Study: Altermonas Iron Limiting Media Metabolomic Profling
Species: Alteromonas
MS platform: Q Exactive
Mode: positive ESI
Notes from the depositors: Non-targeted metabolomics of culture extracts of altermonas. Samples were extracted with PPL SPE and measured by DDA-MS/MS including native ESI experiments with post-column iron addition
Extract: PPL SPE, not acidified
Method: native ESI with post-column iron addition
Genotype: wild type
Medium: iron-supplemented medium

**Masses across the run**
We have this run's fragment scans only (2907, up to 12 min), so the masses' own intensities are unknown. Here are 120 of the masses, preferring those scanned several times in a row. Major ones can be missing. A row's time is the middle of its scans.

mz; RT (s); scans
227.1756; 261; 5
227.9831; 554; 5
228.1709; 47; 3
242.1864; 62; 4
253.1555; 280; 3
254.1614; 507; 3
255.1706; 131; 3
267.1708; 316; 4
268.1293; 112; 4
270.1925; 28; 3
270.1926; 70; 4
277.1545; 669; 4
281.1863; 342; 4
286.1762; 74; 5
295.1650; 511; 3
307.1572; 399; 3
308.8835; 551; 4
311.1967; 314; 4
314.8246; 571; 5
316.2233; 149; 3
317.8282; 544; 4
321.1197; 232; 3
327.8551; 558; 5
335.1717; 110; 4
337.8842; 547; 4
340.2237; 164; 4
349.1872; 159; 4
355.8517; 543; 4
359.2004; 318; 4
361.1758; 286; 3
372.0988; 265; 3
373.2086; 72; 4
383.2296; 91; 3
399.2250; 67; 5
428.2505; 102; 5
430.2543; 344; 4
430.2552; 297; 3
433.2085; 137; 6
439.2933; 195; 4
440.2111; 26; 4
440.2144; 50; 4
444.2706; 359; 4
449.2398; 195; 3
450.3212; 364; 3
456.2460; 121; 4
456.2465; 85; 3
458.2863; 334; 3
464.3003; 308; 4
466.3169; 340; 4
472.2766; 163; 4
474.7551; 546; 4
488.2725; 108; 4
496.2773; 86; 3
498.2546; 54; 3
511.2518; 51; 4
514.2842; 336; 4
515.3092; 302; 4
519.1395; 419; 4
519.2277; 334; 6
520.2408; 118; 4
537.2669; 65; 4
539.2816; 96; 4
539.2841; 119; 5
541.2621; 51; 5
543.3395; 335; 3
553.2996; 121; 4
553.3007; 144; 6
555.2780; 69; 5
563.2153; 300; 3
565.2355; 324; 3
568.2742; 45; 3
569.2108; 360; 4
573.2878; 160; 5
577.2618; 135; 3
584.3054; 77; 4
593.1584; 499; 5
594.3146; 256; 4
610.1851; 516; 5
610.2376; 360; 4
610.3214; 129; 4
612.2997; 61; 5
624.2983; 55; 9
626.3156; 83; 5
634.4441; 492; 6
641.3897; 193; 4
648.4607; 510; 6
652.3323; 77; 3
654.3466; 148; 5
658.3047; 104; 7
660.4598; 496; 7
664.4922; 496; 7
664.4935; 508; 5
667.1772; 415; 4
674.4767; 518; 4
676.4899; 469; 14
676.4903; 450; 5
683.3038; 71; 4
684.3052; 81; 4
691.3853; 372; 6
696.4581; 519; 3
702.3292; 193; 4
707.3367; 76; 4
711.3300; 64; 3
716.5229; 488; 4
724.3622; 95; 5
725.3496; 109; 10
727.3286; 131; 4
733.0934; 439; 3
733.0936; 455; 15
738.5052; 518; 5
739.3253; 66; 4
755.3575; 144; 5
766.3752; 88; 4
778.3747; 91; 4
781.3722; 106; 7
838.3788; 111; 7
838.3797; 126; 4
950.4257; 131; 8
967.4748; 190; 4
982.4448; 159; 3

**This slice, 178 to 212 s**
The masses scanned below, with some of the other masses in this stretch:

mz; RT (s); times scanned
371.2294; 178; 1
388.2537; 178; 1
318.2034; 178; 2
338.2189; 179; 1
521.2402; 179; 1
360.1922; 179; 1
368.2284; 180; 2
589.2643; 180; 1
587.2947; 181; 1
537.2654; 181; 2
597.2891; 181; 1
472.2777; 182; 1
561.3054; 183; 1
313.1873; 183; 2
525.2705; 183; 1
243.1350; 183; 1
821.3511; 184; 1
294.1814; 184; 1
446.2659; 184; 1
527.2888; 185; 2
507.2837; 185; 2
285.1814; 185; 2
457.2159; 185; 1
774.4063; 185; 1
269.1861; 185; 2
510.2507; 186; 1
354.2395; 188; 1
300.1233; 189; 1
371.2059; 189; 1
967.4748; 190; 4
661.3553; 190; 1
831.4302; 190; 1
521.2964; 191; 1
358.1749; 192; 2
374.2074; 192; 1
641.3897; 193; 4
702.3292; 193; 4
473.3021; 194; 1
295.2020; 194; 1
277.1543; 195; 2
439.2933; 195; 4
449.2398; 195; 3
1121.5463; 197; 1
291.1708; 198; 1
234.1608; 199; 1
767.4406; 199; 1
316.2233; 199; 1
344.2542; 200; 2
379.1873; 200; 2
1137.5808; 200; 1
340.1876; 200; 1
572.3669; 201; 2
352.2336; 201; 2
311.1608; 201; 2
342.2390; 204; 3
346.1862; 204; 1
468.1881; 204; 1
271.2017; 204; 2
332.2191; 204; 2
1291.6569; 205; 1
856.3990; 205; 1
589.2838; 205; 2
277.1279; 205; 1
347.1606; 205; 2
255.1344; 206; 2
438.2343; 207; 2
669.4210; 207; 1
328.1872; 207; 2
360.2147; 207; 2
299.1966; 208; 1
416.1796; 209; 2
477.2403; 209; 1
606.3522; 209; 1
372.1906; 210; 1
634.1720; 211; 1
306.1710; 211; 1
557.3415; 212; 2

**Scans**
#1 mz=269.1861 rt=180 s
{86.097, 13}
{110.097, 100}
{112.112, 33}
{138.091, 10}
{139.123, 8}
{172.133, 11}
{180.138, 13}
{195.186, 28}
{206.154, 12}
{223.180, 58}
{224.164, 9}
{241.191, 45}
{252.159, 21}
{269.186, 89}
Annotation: Ion formula C14H25N2O3+; adduct and structure open. Confidence 0.98. Likely class: Carboxylic acids and derivatives.
Assigned peaks: 86.097: C5H12N+; 110.097: C7H12N+; 112.112: C7H14N+; 138.091: C8H12NO+; 139.123: C8H15N2+; 172.133: C9H18NO2+ (C5H7NO lost); 180.138: C11H18NO+ (C3H7NO2 lost); 195.186: C12H23N2+ (C2H2O3 lost); 206.154: C13H20NO+ (CH5NO2 lost); 223.180: C13H23N2O+ (CH2O2 lost); 224.164: C13H22NO2+ (CH3NO lost); 241.191: C13H25N2O2+ (CO lost); 252.159: C14H22NO3+ (NH3 lost); 269.186: precursor

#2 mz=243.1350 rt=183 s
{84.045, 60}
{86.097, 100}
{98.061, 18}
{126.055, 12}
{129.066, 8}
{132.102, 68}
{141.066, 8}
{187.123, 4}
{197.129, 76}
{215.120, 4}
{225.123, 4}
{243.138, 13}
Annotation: C11H19N2O4+; most likely C11H18N2O4 as [M+H]+. No structure assigned. Confidence 0.82.
Assigned peaks: 84.045: C4H6NO+; 86.097: C5H12N+; 98.061: C5H8NO+; 126.055: C6H8NO2+; 129.066: C5H9N2O2+; 132.102: C6H14NO2+; 141.066: C6H9N2O2+; 197.129: C10H17N2O2+ (CH2O2 lost); 225.123: C11H17N2O3+ (H2O lost)
Ranked candidates for C11H18N2O4 [M+H]+: 3-(5-butan-2-yl-3,6-dioxopiperazin-2-yl)propanoic acid, CCC(C)C1NC(=O)C(CCC(=O)O)NC1=O 0.07; PyroglutamylIsoleucine, CCC(C)C(NC(=O)C1CCC(=O)N1)C(=O)O 0.06; Pyroglutamylleucine, CC(C)CC(NC(=O)C1CCC(=O)N1)C(=O)O 0.05; something else 0.82

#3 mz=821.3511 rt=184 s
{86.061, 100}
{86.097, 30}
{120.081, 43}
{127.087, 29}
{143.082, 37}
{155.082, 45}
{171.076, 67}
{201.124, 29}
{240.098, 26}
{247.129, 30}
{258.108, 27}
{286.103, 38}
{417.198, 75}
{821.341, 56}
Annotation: By mass alone: 171.076 C7H11N2O3+, 155.082 C7H11N2O2+, 143.082 C6H11N2O2+, 127.087 C6H11N2O+, 120.081 C8H10N+, 86.097 C5H12N+, 86.061 C4H8NO+.

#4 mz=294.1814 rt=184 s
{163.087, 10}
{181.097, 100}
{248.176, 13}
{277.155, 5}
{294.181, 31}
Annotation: Ion formula C15H24N3O3+; adduct and structure open. Confidence 0.98.
Assigned peaks: 163.087: C9H11N2O+; 181.097: C9H13N2O2+; 248.176: C14H22N3O+ (CH2O2 lost); 277.155: C15H21N2O3+ (NH3 lost); 294.181: precursor

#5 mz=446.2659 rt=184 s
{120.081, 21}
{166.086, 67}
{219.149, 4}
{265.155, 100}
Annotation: Tentative formulas, best first: C24H36N3O5+, score 0.45. By mass alone: 120.081 C8H10N+.

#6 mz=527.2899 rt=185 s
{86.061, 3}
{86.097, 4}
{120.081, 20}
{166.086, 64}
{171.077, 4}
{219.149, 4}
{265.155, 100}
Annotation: Tentative formulas, best first: C25H43N4O6S+, score 0.10; C33H39N2O4+, score 0.09. By mass alone: 120.081 C8H10N+.

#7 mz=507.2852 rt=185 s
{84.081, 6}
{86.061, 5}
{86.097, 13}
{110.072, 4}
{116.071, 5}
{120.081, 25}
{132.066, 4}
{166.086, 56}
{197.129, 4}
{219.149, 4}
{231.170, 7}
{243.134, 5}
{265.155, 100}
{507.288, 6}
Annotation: Tentative formulas, best first: C30H39N2O5+, score 0.51. Top candidate: [M+H]+ of C30H38N2O5. If C30H39N2O5+: peaks explained: 265.155 C14H21N2O3+, 243.134 C11H19N2O4+, 231.170 C11H23N2O3+, 197.129 C10H17N2O2+, 166.086 C9H12NO2+, 120.081 C8H10N+, 116.071 C5H10NO2+, 86.097 C5H12N+, 86.061 C4H8NO+, 84.081 C5H10N+.

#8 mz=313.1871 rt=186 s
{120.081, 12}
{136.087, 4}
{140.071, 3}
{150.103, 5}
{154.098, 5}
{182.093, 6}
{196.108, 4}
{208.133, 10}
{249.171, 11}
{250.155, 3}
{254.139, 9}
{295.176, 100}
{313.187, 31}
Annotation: C14H25N4O4+; most likely C14H24N4O4 as [M+H]+. No structure assigned. Confidence 0.80.
Assigned peaks: 120.081: C8H10N+; 150.103: C8H12N3+; 154.098: C7H12N3O+; 182.093: C8H12N3O2+; 208.133: C12H18NO2+; 249.171: C13H21N4O+ (CH2O2 + H2O lost); 254.139: C13H20NO4+ (CH5N3 lost); 295.176: C14H23N4O3+ (H2O lost); 313.187: precursor

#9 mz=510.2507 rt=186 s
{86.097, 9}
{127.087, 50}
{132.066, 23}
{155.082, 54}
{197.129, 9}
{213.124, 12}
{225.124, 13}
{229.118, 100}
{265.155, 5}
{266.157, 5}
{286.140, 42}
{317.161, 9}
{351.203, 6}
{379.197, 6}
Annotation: By mass alone: 155.082 C7H11N2O2+, 132.066 C5H10NO3+, 127.087 C6H11N2O+, 86.097 C5H12N+.

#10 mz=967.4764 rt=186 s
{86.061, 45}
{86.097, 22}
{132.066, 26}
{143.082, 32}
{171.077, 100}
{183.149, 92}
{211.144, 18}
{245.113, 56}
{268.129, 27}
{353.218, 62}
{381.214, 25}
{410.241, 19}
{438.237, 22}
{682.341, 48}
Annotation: By mass alone: 171.077 C7H11N2O3+, 143.082 C6H11N2O2+, 132.066 C5H10NO3+, 86.097 C5H12N+, 86.061 C4H8NO+.

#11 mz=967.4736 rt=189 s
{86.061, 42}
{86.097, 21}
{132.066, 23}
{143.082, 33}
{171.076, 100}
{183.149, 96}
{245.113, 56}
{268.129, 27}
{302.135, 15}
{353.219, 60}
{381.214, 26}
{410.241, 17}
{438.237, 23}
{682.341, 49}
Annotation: By mass alone: 171.076 C7H11N2O3+, 143.082 C6H11N2O2+, 132.066 C5H10NO3+, 86.097 C5H12N+, 86.061 C4H8NO+.

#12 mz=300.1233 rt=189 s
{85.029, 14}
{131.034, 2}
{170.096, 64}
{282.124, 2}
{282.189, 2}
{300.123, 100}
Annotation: Ion formula C17H18NO4+; adduct and structure open. Confidence 0.99.
Assigned peaks: 85.029: C4H5O2+; 170.096: C12H12N+; 300.123: precursor
Ranked candidates for C17H17NO4 [M+H]+: 2-(N-phenylanilino)pentanedioic acid, O=C(O)CCC(C(=O)O)N(c1ccccc1)c1ccccc1 0.10; something else 0.90

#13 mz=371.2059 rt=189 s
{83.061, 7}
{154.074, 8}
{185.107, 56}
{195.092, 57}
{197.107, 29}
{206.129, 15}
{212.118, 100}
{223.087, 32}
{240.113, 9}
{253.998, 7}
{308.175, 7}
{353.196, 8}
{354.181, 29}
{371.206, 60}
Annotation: C20H27N4O3+; most likely C20H26N4O3 as [M+H]+. No structure assigned. Confidence 0.92.
Assigned peaks: 83.061: C4H7N2+; 185.107: C12H13N2+; 195.092: C13H11N2+; 197.107: C13H13N2+; 206.129: C11H16N3O+; 212.118: C13H14N3+; 223.087: C14H11N2O+; 240.113: C14H14N3O+; 308.175: C19H22N3O+ (CH5NO2 lost); 353.196: C20H25N4O2+ (H2O lost); 354.181: C20H24N3O3+ (NH3 lost); 371.206: precursor

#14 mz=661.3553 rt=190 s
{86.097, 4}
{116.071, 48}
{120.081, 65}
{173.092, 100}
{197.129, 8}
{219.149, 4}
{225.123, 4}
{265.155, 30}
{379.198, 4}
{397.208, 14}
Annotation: Tentative composition C32H49N6O9+. Confidence 0.77.
Assigned peaks: 86.097: C5H12N+; 116.071: C5H10NO2+; 120.081: C8H10N+; 173.092: C7H13N2O3+; 197.129: C10H17N2O2+; 219.149: C13H19N2O+; 265.155: C14H21N2O3+; 397.208: C18H29N4O6+

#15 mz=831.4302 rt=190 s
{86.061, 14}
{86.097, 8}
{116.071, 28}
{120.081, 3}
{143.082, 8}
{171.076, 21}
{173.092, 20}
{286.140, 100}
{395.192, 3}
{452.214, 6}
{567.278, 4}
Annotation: By mass alone: 173.092 C7H13N2O3+, 171.076 C7H11N2O3+, 143.082 C6H11N2O2+, 116.071 C5H10NO2+, 86.097 C5H12N+, 86.061 C4H8NO+.

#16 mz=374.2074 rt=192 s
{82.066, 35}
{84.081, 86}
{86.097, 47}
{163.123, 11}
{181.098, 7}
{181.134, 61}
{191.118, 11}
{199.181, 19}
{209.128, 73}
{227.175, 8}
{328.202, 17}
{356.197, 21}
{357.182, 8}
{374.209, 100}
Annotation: C20H28N3O4+; most likely C20H27N3O4 as [M+H]+. No structure assigned. Confidence 0.84. Likely class: Carboxylic acids and derivatives.
Assigned peaks: 82.066: C5H8N+; 84.081: C5H10N+; 86.097: C5H12N+; 163.123: C10H15N2+; 181.098: C9H13N2O2+; 181.134: C10H17N2O+; 191.118: C11H15N2O+; 199.181: C11H23N2O+; 209.128: C11H17N2O2+; 227.175: C12H23N2O2+; 328.202: C19H26N3O2+ (CH2O2 lost); 356.197: C20H26N3O3+ (H2O lost); 357.182: C20H25N2O4+ (NH3 lost); 374.209: precursor
Ranked candidates for C20H27N3O4 [M+H]+: C#CCCC(=O)NCCCCC(N)C(=O)NC(Cc1ccccc1)C(=O)O (in silico) 0.15; O=C(NC(Cc1ccccc1)C(=O)O)C1CCN(C(=O)C2CCCN2)CC1 0.03; something else 0.82

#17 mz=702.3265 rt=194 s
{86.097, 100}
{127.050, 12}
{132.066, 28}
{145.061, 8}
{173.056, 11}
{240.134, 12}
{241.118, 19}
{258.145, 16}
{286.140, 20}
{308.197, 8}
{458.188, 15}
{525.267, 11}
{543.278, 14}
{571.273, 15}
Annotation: C29H48N7O13+; most likely C29H47N7O13 as [M+H]+. No structure assigned. Confidence 0.97.
Assigned peaks: 86.097: C5H12N+; 127.050: C5H7N2O2+; 132.066: C5H10NO3+; 145.061: C5H9N2O3+; 173.056: C6H9N2O4+; 240.134: C11H18N3O3+; 241.118: C11H17N2O4+; 258.145: C11H20N3O4+; 286.140: C12H20N3O5+; 308.197: C16H26N3O3+

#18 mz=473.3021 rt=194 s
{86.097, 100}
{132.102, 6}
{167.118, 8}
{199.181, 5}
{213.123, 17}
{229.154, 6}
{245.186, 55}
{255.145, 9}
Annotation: By mass alone: 132.102 C6H14NO2+, 86.097 C5H12N+.

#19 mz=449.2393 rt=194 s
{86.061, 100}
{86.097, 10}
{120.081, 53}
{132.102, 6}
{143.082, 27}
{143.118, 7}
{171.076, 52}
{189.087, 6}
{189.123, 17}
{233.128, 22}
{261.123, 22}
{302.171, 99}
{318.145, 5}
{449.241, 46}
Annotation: C22H33N4O6+; most likely C22H32N4O6 as [M+H]+. No structure assigned. Confidence 1.00.
Assigned peaks: 86.061: C4H8NO+; 86.097: C5H12N+; 120.081: C8H10N+; 132.102: C6H14NO2+; 143.082: C6H11N2O2+; 143.118: C7H15N2O+; 171.076: C7H11N2O3+; 189.087: C7H13N2O4+; 189.123: C8H17N2O3+; 233.128: C13H17N2O2+; 261.123: C14H17N2O3+; 302.171: C13H24N3O5+; 318.145: C16H20N3O4+; 449.241: precursor

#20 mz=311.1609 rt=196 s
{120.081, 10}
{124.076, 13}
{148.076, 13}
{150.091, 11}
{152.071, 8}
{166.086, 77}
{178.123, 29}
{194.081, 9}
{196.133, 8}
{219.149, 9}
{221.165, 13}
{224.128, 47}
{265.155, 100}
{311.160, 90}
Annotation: Ion formula C15H23N2O5+; adduct and structure open. Confidence 0.99.
Assigned peaks: 120.081: C8H10N+; 124.076: C7H10NO+; 148.076: C9H10NO+; 150.091: C9H12NO+; 152.071: C8H10NO2+; 166.086: C9H12NO2+; 178.123: C11H16NO+; 194.081: C10H12NO3+; 196.133: C11H18NO2+; 219.149: C13H19N2O+ (C2H4O4 lost); 221.165: C13H21N2O+ (C2H2O4 lost); 224.128: C12H18NO3+ (C3H5NO2 lost); 265.155: C14H21N2O3+ (CH2O2 lost); 311.160: precursor

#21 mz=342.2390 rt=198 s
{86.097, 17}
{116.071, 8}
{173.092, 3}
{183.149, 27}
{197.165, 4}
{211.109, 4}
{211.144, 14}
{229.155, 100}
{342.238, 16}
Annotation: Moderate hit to diprotin A, CCC(C)C(N)C(=O)N1CCCC1C(=O)NC(C(=O)O)C(C)CC; C17H31N3O4 as [M+H]+. The formula is firmer than the structure.
Assigned peaks: 86.097: C5H12N+; 183.149: C10H19N2O+; 211.144: C11H19N2O2+; 229.155: C11H21N2O3+; 342.238: precursor

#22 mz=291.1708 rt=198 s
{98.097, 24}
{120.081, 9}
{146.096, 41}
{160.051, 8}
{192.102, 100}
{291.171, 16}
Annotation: C16H23N2O3+; most likely C16H22N2O3 as [M+H]+. No structure assigned. Confidence 0.89.
Assigned peaks: 98.097: C6H12N+; 120.081: C8H10N+; 146.096: C10H12N+; 192.102: C11H14NO2+ (C5H9NO lost); 291.171: precursor

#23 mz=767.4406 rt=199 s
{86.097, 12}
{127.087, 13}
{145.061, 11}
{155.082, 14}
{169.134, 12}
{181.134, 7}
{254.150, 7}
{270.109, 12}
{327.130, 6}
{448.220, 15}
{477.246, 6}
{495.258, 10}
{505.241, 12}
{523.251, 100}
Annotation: By mass alone: 169.134 C9H17N2O+, 145.061 C5H9N2O3+, 127.087 C6H11N2O+, 86.097 C5H12N+.

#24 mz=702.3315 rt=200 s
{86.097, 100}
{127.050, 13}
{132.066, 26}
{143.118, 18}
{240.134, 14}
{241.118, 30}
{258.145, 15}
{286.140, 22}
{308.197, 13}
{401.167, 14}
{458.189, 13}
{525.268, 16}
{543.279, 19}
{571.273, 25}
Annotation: C29H48N7O13+; most likely C29H47N7O13 as [M+H]+. No structure assigned. Confidence 0.97.
Assigned peaks: 86.097: C5H12N+; 127.050: C5H7N2O2+; 132.066: C5H10NO3+; 143.118: C7H15N2O+; 240.134: C11H18N3O3+; 241.118: C11H17N2O4+; 258.145: C11H20N3O4+; 286.140: C12H20N3O5+; 308.197: C16H26N3O3+

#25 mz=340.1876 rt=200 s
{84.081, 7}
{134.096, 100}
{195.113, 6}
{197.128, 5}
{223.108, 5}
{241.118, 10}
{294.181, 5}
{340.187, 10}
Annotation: Best formula C16H25N3O5 as [M+H]+; not identified further.
Assigned peaks: 84.081: C5H10N+; 134.096: C9H12N+; 195.113: C10H15N2O2+; 197.128: C10H17N2O2+; 223.108: C11H15N2O3+; 241.118: C11H17N2O4+ (C5H9NO lost); 294.181: C15H24N3O3+ (CH2O2 lost); 340.187: precursor

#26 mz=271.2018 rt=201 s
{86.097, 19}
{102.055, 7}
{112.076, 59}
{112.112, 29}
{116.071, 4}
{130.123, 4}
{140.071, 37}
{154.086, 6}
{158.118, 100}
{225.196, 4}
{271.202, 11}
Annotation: C14H27N2O3+; most likely C14H26N2O3 as [M+H]+. No structure assigned. Confidence 0.99.
Assigned peaks: 86.097: C5H12N+; 102.055: C4H8NO2+; 112.076: C6H10NO+; 112.112: C7H14N+; 116.071: C5H10NO2+; 130.123: C7H16NO+; 140.071: C7H10NO2+; 154.086: C8H12NO2+; 158.118: C8H16NO2+; 271.202: precursor
Ranked candidates for C14H26N2O3 [M+H]+: CC(C)CC(NC(C)C(=O)NC1CCCC1)C(=O)O 0.43; CC(C)CC(NC(C)C(=O)N1CCCCC1)C(=O)O 0.07; something else 0.50

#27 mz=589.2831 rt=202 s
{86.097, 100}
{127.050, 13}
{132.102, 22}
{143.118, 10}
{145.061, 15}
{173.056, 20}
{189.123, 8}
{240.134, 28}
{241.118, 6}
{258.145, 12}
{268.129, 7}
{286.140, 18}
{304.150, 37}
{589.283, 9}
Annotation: C24H41N6O11+; most likely C24H40N6O11 as [M+H]+. No structure assigned. Confidence 0.96.
Assigned peaks: 86.097: C5H12N+; 127.050: C5H7N2O2+; 132.102: C6H14NO2+; 143.118: C7H15N2O+; 145.061: C5H9N2O3+; 173.056: C6H9N2O4+; 189.123: C8H17N2O3+; 240.134: C11H18N3O3+; 241.118: C11H17N2O4+; 258.145: C11H20N3O4+; 268.129: C12H18N3O4+; 286.140: C12H20N3O5+; 304.150: C12H22N3O6+; 589.283: precursor

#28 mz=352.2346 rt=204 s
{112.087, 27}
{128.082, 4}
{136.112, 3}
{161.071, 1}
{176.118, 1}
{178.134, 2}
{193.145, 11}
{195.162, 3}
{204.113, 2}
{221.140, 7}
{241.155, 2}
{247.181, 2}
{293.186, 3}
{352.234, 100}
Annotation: Ion formula C17H30N5O3+; adduct and structure open. Confidence 0.98.
Assigned peaks: 112.087: C5H10N3+; 128.082: C5H10N3O+; 136.112: C9H14N+; 161.071: C9H9N2O+; 176.118: C10H14N3+; 178.134: C10H16N3+; 193.145: C10H17N4+; 204.113: C11H14N3O+; 241.155: C12H21N2O3+; 247.181: C15H23N2O+; 293.186: C16H25N2O3+ (CH5N3 lost); 352.234: precursor

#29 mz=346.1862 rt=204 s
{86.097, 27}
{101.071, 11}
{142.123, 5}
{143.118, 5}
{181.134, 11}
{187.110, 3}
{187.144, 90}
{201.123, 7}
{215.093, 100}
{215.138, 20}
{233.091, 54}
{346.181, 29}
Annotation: By mass alone: 101.071 C4H9N2O+, 86.097 C5H12N+.

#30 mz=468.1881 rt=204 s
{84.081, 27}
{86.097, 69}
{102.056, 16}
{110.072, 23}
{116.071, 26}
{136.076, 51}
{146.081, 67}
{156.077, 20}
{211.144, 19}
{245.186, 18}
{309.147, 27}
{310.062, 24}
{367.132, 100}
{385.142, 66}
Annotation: By mass alone: 146.081 C6H12NO3+, 136.076 C8H10NO+, 116.071 C5H10NO2+, 102.056 C4H8NO2+, 86.097 C5H12N+, 84.081 C5H10N+.

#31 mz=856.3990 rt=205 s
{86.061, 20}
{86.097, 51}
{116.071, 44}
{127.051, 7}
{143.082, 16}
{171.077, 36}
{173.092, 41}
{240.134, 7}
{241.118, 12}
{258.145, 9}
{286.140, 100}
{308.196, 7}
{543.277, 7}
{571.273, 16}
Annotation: By mass alone: 173.092 C7H13N2O3+, 171.077 C7H11N2O3+, 143.082 C6H11N2O2+, 127.051 C5H7N2O2+, 116.071 C5H10NO2+, 86.097 C5H12N+, 86.061 C4H8NO+.

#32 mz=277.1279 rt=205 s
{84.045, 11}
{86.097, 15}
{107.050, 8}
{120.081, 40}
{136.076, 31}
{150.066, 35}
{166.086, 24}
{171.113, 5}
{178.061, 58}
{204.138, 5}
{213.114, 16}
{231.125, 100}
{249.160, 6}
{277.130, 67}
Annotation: By mass alone: 136.076 C8H10NO+, 120.081 C8H10N+, 107.050 C7H7O+, 86.097 C5H12N+, 84.045 C4H6NO+.

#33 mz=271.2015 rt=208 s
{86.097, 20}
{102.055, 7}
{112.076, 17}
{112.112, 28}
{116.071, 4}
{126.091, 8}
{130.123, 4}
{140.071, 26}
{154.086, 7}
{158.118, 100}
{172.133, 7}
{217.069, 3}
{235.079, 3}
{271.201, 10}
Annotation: C14H27N2O3+; most likely C14H26N2O3 as [M+H]+. No structure assigned. Confidence 0.98.
Assigned peaks: 86.097: C5H12N+; 102.055: C4H8NO2+; 112.076: C6H10NO+; 112.112: C7H14N+; 126.091: C7H12NO+; 130.123: C7H16NO+; 140.071: C7H10NO2+; 154.086: C8H12NO2+; 158.118: C8H16NO2+; 172.133: C9H18NO2+ (C5H9NO lost); 271.201: precursor
Ranked candidates for C14H26N2O3 [M+H]+: CC(C)CC(NC(C)C(=O)NC1CCCC1)C(=O)O 0.43; CC(C)CC(NC(C)C(=O)N1CCCCC1)C(=O)O 0.07; something else 0.50

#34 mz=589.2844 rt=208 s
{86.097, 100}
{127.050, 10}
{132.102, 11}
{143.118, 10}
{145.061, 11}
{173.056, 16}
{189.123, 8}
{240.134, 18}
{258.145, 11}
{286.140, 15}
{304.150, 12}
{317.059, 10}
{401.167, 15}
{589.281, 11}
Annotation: C24H41N6O11+; most likely C24H40N6O11 as [M+H]+. No structure assigned. Confidence 0.94.
Assigned peaks: 86.097: C5H12N+; 127.050: C5H7N2O2+; 132.102: C6H14NO2+; 143.118: C7H15N2O+; 145.061: C5H9N2O3+; 173.056: C6H9N2O4+; 189.123: C8H17N2O3+; 240.134: C11H18N3O3+; 258.145: C11H20N3O4+; 286.140: C12H20N3O5+; 304.150: C12H22N3O6+; 401.167: C16H25N4O8+; 589.281: precursor

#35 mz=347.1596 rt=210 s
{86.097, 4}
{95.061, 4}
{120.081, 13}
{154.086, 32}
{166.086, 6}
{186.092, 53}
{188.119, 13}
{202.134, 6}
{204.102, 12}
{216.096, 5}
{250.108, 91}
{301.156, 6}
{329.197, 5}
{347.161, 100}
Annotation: C18H23N2O5+; most likely C18H22N2O5 as [M+H]+. No structure assigned. Confidence 0.86.
Assigned peaks: 86.097: C5H12N+; 95.061: C5H7N2+; 120.081: C8H10N+; 154.086: C8H12NO2+; 166.086: C9H12NO2+; 186.092: C12H12NO+; 204.102: C12H14NO2+; 250.108: C13H16NO4+ (C5H7NO lost); 301.156: C17H21N2O3+ (CH2O2 lost); 347.161: precursor

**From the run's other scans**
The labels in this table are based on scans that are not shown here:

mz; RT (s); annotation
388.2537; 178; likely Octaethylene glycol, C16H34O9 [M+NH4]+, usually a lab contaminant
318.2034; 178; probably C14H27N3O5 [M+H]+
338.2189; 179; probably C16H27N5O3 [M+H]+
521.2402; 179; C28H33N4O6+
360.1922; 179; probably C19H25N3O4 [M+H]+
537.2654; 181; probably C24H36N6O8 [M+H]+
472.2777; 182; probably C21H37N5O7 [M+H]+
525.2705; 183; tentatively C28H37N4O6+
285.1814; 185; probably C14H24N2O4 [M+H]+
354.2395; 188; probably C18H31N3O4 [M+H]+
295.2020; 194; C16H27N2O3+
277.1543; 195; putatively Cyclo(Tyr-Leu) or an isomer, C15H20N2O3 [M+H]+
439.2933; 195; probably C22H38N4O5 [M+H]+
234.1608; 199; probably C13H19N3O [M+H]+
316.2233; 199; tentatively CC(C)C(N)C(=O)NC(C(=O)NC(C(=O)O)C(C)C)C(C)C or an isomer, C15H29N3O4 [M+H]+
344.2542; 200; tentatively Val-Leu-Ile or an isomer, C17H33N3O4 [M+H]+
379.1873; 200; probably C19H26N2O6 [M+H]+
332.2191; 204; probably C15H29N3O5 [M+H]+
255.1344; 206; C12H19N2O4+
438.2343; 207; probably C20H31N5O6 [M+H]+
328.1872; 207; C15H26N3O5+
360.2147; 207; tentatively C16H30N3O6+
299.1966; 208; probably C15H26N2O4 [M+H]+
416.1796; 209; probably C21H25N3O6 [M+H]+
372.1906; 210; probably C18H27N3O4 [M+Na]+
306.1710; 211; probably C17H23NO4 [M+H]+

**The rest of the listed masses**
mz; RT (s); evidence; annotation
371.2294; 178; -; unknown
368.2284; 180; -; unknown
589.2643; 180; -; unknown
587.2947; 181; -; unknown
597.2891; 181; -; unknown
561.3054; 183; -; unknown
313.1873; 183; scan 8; probably C14H24N4O4 [M+H]+
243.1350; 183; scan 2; probably C11H18N2O4 [M+H]+
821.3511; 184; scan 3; unknown
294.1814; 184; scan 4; C15H24N3O3+
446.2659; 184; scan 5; unknown
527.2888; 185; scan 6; unknown
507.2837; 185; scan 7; unknown
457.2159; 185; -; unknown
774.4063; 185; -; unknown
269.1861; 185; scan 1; C14H25N2O3+
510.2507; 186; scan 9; unknown
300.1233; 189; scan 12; C17H18NO4+
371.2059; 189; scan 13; probably C20H26N4O3 [M+H]+
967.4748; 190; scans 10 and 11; unknown
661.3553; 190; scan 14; tentatively C32H49N6O9+
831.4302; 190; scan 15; unknown
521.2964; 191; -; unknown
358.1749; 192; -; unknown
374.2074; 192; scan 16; probably C20H27N3O4 [M+H]+
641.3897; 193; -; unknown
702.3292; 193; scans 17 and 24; probably C29H47N7O13 [M+H]+
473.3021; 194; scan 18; unknown
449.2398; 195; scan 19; probably C22H32N4O6 [M+H]+
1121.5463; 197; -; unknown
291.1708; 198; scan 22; probably C16H22N2O3 [M+H]+
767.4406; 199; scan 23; unknown
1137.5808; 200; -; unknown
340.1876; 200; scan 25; probably C16H25N3O5 [M+H]+
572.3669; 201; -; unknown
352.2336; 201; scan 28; C17H30N5O3+
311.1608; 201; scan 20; C15H23N2O5+
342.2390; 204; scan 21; tentatively diprotin A or an isomer, C17H31N3O4 [M+H]+
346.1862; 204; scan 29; unknown
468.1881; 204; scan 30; unknown
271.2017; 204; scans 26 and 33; probably C14H26N2O3 [M+H]+
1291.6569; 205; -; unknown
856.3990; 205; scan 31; unknown
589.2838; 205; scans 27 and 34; probably C24H40N6O11 [M+H]+
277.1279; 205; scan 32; unknown
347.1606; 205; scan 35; probably C18H22N2O5 [M+H]+
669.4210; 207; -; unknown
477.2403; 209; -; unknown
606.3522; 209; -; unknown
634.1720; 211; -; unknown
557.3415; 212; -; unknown